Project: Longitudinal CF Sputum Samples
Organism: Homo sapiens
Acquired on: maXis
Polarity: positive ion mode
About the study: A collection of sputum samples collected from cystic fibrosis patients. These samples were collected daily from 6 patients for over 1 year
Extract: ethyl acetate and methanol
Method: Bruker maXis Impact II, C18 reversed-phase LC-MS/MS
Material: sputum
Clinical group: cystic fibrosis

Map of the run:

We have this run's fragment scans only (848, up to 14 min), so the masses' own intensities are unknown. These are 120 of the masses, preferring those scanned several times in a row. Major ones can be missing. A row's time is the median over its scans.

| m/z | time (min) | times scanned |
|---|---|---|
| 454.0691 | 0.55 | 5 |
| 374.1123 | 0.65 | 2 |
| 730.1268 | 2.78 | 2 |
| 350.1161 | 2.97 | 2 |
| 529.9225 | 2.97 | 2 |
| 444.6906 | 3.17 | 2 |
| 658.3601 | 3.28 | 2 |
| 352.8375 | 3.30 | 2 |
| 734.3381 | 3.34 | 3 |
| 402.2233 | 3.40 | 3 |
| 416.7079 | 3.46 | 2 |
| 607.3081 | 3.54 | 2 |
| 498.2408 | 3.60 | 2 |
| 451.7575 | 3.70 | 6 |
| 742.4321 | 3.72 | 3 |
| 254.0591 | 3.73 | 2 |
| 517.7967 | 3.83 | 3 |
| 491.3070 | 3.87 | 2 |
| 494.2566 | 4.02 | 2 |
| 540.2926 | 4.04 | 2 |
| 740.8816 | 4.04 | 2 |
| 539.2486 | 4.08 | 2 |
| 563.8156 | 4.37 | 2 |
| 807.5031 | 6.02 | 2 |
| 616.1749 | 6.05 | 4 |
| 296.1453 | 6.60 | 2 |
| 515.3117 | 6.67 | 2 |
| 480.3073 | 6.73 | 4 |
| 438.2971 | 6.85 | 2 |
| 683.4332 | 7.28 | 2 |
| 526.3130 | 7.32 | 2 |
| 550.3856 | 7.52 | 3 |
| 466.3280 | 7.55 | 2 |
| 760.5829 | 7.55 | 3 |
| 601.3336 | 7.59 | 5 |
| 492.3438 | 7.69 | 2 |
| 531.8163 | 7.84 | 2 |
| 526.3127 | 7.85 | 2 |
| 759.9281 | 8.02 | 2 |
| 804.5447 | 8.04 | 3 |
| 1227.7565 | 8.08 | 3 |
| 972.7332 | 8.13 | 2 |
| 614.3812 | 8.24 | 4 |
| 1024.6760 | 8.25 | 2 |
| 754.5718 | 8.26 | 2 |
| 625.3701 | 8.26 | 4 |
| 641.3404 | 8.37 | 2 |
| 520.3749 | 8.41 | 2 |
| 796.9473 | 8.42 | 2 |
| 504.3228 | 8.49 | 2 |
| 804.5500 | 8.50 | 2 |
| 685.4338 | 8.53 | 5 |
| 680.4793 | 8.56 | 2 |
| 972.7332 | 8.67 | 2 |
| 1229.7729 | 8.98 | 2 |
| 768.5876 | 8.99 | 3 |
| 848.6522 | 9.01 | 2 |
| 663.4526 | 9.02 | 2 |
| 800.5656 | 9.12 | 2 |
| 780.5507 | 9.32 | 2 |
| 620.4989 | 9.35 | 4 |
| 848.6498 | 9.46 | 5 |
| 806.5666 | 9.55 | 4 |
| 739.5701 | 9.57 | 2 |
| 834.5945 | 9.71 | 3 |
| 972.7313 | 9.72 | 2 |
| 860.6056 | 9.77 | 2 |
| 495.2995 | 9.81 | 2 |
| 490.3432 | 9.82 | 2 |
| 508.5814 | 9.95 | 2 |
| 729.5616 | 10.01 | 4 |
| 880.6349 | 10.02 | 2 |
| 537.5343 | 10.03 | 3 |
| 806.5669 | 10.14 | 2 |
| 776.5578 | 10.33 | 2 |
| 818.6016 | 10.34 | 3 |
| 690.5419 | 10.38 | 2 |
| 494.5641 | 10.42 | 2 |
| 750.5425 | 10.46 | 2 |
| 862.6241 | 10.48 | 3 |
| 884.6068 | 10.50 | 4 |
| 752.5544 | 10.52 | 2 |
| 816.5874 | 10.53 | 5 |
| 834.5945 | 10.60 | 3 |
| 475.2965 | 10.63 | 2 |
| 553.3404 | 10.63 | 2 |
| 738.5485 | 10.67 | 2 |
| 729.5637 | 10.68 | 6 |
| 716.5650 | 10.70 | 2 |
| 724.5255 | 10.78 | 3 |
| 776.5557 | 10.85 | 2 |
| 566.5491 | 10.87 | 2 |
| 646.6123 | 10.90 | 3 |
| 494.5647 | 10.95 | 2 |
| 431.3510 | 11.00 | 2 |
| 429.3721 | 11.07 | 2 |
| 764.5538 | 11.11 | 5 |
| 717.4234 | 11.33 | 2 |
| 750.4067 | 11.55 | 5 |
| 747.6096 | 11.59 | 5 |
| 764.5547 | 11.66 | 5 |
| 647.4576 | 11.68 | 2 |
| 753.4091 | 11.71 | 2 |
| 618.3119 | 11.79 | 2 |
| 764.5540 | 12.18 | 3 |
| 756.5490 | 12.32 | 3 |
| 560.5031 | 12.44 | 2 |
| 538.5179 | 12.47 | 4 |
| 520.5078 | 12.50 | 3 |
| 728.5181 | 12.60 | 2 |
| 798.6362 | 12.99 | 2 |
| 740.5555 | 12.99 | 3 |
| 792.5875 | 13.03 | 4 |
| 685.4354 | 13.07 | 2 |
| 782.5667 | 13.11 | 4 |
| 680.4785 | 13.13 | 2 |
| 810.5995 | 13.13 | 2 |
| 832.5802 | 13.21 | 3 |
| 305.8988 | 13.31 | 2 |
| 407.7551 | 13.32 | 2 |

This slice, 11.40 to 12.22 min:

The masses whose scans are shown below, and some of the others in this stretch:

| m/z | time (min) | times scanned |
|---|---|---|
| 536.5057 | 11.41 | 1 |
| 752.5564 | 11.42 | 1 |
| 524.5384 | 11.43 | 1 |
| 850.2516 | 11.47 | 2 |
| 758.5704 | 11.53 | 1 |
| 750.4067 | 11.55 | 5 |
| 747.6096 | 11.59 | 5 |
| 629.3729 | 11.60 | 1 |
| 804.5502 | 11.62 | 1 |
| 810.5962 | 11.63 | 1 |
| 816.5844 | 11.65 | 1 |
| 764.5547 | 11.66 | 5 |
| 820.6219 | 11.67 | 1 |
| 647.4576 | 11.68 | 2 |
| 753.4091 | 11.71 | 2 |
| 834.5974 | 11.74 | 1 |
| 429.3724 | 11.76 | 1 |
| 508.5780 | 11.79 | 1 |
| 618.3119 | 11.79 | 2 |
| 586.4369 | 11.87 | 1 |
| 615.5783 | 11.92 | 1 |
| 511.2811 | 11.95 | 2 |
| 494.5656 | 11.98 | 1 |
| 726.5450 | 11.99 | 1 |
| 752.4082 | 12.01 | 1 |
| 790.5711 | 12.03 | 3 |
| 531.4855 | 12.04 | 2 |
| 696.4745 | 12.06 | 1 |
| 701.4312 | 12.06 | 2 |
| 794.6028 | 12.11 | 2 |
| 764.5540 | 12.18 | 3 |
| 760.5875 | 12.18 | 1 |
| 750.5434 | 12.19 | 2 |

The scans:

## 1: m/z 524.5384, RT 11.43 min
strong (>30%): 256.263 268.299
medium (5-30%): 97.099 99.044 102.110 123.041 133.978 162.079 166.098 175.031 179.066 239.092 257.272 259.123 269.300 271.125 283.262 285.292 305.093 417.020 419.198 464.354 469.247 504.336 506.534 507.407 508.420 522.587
Ion formula C34H70NO2+; adduct and structure open. Confidence 0.92.
Fragment ions: 99.044 C5H7O2+ | 256.263 C16H34NO+ | 268.299 C18H38N+ | 283.262 C18H35O2+

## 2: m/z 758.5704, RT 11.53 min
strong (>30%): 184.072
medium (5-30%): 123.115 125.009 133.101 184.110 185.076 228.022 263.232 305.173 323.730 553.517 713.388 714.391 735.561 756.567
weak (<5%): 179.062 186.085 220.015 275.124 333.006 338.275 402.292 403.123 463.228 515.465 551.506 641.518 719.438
[M+H]+ of PC 34:2, C42H80NO8P (rule-based lipid annotation). Only the total of carbons and double bonds is known.
Fragment ions: 133.101 C10H13+ | 184.110 C6H19NO3P+ | 220.015 C10H7NO3P+ | 305.173 C18H25O4+ | 515.465 C31H63O5+ | 551.506 C35H67O4+ | 553.517 C35H69O4+

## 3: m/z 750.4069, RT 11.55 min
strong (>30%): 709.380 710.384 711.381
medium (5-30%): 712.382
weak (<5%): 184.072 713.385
Tentative formulas, best first: C39H60NO13+ 0.09.

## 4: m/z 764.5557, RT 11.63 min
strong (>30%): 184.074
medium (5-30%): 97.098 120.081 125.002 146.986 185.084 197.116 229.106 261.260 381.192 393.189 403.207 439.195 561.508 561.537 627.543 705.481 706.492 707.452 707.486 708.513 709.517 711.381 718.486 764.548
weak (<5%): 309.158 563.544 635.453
Likely the lipid PC O-36:6 (C44H78NO7P, [M+H]+). Confidence 0.75.
Fragment ions: 120.081 C8H10N+ | 197.116 C11H17O3+ | 309.158 C17H26O3P+ | 627.543 C38H76O4P+ | 635.453 C41H64O3P+ | 705.481 C41H70O7P+ | 709.517 C41H74O7P+ | 764.548 C44H79NO7P+ precursor

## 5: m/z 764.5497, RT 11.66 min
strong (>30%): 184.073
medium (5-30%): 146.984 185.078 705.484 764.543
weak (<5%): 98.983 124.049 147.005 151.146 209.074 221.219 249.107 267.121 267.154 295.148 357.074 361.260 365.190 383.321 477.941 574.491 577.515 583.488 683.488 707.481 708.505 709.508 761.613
Tentatively the lipid PC O-36:6 (C44H78NO7P, [M+H]+). A better scan would help confirm this. Confidence 0.63.
Fragment ions: 146.984 C4H4O4P+ | 705.484 C41H70O7P+

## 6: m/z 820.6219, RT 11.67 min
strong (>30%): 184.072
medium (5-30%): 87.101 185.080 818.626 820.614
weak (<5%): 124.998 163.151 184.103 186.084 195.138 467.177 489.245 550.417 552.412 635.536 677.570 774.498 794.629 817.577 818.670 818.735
Level 3: PC O-40:6 | C48H86NO7P | [M+H]+. Sum composition; the individual chains are not resolved.
Fragment ions: 185.080 C9H13O4+ | 820.614 C48H87NO7P+ precursor

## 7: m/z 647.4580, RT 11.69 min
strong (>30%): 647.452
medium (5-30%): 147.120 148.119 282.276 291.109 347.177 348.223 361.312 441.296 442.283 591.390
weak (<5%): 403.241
Ion formula C42H64O3P+; adduct and structure open. A better scan would help confirm this.

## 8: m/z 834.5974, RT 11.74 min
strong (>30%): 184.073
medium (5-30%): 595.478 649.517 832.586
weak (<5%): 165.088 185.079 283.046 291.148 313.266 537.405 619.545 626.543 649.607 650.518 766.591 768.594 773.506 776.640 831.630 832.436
PC 40:6, C48H84NO8P, [M+H]+; phosphatidylcholine by its class-specific fragments. Sum composition; the individual chains are not resolved.

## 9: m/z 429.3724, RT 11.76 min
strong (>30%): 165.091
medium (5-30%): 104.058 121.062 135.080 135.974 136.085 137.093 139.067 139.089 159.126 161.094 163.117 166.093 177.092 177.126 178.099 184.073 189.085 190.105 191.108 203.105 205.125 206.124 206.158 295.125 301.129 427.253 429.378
Ion formula C29H49O2+; adduct and structure open. Confidence 0.95.
Fragment ions: 135.080 C9H11O+ | 165.091 C10H13O2+ | 177.092 C11H13O2+ | 177.126 C12H17O+ | 191.108 C12H15O2+ | 203.105 C13H15O2+

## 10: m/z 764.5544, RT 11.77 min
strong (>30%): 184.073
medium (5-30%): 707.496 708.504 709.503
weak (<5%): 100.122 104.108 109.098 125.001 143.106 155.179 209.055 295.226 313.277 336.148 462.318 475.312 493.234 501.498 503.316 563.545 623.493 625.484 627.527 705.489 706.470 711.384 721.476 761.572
Likely the lipid PC O-36:6 (C44H78NO7P, [M+H]+). Confidence 0.75.
Fragment ions: 705.489 C41H70O7P+ | 707.496 C41H72O7P+

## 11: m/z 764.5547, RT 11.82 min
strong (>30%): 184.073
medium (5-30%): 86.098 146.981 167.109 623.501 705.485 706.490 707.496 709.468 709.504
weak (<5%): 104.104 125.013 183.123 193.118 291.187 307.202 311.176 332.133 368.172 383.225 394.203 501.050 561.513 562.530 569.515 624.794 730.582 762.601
C44H79NO7P+; most likely C44H80NO8P as [M+H-H2O]+. No structure assigned. Confidence 0.75.
Fragment ions: 86.098 C5H12N+ | 705.485 C41H70O7P+ | 707.496 C41H72O7P+

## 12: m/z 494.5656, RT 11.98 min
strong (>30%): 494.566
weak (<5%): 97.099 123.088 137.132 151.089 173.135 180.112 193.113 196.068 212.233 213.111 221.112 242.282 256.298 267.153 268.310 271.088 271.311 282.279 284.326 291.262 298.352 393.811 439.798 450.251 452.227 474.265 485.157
Best ion formula, uncertain: C34H72N+.

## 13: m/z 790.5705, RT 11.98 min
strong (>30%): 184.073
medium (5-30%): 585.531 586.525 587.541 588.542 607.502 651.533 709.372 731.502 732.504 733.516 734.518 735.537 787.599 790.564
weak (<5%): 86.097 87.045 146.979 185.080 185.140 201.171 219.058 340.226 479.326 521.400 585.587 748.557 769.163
Tentatively the lipid PC O-38:6;O (C46H82NO8P, [M+H-H2O]+). Confidence 0.58.
Fragment ions: 521.400 C35H53O3+ | 587.541 C39H71O3+ | 588.542 C35H75NO3P+ | 731.502 C43H72O7P+ | 733.516 C43H74O7P+ | 735.537 C43H76O7P+ | 790.564 C46H81NO7P+ precursor

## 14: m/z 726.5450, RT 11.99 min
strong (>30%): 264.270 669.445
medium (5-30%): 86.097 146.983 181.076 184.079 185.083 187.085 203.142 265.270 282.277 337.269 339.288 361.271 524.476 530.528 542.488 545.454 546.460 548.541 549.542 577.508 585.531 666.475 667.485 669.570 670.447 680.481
Best ion formula, uncertain: C41H77NO7P+. A better scan would help confirm this. Confidence 0.70.
Fragment ions: 86.097 C5H12N+ | 146.983 C4H4O4P+ | 203.142 C14H19O+ | 264.270 C18H34N+ | 282.277 C18H36NO+ | 339.288 C21H39O3+ | 361.271 C23H37O3+ | 530.528 C36H68NO+ | 545.454 C35H61O4+ | 546.460 C31H65NO4P+ | 548.541 C36H70NO2+ | 549.542 C40H69+

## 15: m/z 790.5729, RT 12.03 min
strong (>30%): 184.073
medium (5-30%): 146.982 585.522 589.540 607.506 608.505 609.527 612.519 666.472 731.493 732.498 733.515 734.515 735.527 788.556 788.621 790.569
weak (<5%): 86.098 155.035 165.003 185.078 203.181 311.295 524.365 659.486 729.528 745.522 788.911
Best ion formula, uncertain: C46H81NO7P+. Confidence 0.61.
Fragment ions: 203.181 C15H23+ | 585.522 C39H69O3+ | 609.527 C41H69O3+ | 731.493 C43H72O7P+ | 732.498 C42H71NO7P+ | 733.515 C43H74O7P+ | 734.515 C42H73NO7P+ | 735.527 C43H76O7P+ | 745.522 C44H74O7P+ | 790.569 C46H81NO7P+ precursor

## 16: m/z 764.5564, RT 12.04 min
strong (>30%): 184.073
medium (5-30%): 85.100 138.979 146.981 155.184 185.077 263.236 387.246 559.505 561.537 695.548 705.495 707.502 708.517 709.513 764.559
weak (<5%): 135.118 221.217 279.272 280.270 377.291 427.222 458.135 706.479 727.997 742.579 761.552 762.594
Likely the lipid PC O-36:6 (C44H78NO7P, [M+H]+). Confidence 0.75.
Fragment ions: 85.100 C6H13+ | 138.979 C2H4O5P+ | 263.236 C18H31O+ | 427.222 C22H36O6P+ | 559.505 C37H67O3+ | 706.479 C40H69NO7P+ | 707.502 C41H72O7P+ | 709.513 C41H74O7P+ | 764.559 C44H79NO7P+ precursor

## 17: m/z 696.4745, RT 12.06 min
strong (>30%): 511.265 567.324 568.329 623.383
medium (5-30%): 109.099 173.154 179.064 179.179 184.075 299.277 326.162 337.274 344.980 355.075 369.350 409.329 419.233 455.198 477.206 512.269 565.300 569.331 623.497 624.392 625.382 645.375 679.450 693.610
Best ion formula, uncertain: C42H67NO5P+. Confidence 0.57. Class: Organic phosphoric acids and derivatives.
Fragment ions: 173.154 C10H21O2+ | 179.179 C13H23+ | 369.350 C27H45+ | 419.233 C24H36O4P+ | 455.198 C26H32O5P+ | 567.324 C34H48O5P+ | 623.383 C38H56O5P+ | 679.450 C42H64O5P+

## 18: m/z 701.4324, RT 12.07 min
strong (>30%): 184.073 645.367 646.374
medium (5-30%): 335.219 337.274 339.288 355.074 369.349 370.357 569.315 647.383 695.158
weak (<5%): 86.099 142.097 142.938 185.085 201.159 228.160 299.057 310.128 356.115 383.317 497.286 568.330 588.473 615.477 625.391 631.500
Tentative formulas, best first: C37H62N2NaO9+ 0.11. Mass differences fit C4H8 to 645.367.

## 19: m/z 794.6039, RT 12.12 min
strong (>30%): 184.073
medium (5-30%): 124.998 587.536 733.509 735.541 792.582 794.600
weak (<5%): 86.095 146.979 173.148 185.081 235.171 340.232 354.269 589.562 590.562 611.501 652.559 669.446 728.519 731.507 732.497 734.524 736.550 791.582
Best ion formula, uncertain: C46H85NO7P+. Confidence 0.63.
Fragment ions: 124.998 C2H6O4P+ | 587.536 C39H71O3+ | 589.562 C36H78O3P+ | 794.600 C46H85NO7P+ precursor

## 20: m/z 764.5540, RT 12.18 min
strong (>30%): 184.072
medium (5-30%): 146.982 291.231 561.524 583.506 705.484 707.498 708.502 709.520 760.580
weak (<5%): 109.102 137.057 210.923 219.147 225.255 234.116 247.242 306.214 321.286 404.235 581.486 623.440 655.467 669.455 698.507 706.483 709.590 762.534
Best ion formula, uncertain: C44H79NO7P+. Confidence 0.58.
Fragment ions: 109.102 C8H13+ | 291.231 C19H31O2+ | 561.524 C37H69O3+ | 583.506 C39H67O3+ | 655.467 C37H68O7P+ | 705.484 C41H70O7P+ | 706.483 C40H69NO7P+ | 707.498 C41H72O7P+ | 709.520 C41H74O7P+

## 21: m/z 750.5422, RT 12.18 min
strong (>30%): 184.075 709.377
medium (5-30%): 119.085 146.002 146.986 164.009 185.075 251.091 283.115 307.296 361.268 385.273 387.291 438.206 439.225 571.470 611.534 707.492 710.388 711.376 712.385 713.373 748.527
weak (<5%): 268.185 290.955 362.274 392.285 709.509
Best ion formula, uncertain: C43H77NO7P+.
Fragment ions: 119.085 C9H11+ | 164.009 C4H7NO4P+ | 387.291 C25H39O3+ | 438.206 C22H33NO6P+ | 439.225 C23H36O6P+ | 571.470 C37H63O4+ | 709.509 C41H74O7P+

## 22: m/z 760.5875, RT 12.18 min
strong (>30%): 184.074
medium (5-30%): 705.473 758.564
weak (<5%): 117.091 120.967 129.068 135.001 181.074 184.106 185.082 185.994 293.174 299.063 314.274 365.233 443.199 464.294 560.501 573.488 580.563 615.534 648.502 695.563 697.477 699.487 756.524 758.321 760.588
[M+H]+ of PC 34:1, C42H82NO8P (rule-based lipid annotation). Only the total of carbons and double bonds is known.
Fragment ions: 293.174 C17H25O4+ | 760.588 C42H83NO8P+ precursor

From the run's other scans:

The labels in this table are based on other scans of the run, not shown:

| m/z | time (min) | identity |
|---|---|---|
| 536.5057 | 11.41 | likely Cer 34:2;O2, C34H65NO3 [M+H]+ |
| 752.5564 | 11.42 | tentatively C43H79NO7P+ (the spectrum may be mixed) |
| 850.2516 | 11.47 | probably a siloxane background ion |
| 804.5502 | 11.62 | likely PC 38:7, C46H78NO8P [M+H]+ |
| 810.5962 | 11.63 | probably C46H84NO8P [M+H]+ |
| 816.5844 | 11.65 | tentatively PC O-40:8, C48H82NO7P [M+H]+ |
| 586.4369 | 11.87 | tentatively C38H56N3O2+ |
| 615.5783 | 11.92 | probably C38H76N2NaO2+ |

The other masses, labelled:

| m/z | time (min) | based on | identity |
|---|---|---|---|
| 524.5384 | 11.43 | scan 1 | C34H70NO2+ |
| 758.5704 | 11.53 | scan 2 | PC 34:2, C42H80NO8P [M+H]+ |
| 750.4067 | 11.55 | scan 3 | unknown |
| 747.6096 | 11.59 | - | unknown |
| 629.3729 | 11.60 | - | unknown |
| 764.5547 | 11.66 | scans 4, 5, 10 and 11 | likely PC O-36:6, C44H78NO7P [M+H]+ |
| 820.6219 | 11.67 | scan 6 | PC O-40:6, C48H86NO7P [M+H]+ |
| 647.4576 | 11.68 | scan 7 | probably C42H64O3P+ |
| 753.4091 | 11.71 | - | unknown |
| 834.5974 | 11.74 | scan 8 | PC 40:6, C48H84NO8P [M+H]+ |
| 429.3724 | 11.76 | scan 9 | C29H49O2+ |
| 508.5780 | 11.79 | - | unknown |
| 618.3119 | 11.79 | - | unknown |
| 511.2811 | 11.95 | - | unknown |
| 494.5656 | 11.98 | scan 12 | tentatively C34H72N+ |
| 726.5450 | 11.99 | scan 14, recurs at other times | tentatively C41H77NO7P+ (perhaps background, or a peak's tail) |
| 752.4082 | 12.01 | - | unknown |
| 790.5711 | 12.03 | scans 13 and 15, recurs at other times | tentatively PC O-38:6;O, C46H82NO8P [M+H-H2O]+ (perhaps background, or a peak's tail) |
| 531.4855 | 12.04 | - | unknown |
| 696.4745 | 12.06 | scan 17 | tentatively C42H67NO5P+ |
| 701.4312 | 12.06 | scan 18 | unknown |
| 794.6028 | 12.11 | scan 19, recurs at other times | tentatively C46H85NO7P+ (perhaps background, or a peak's tail) |
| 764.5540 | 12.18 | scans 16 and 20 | likely PC O-36:6, C44H78NO7P [M+H]+ |
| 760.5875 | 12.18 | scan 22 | PC 34:1, C42H82NO8P [M+H]+ |
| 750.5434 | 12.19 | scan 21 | tentatively C43H77NO7P+ |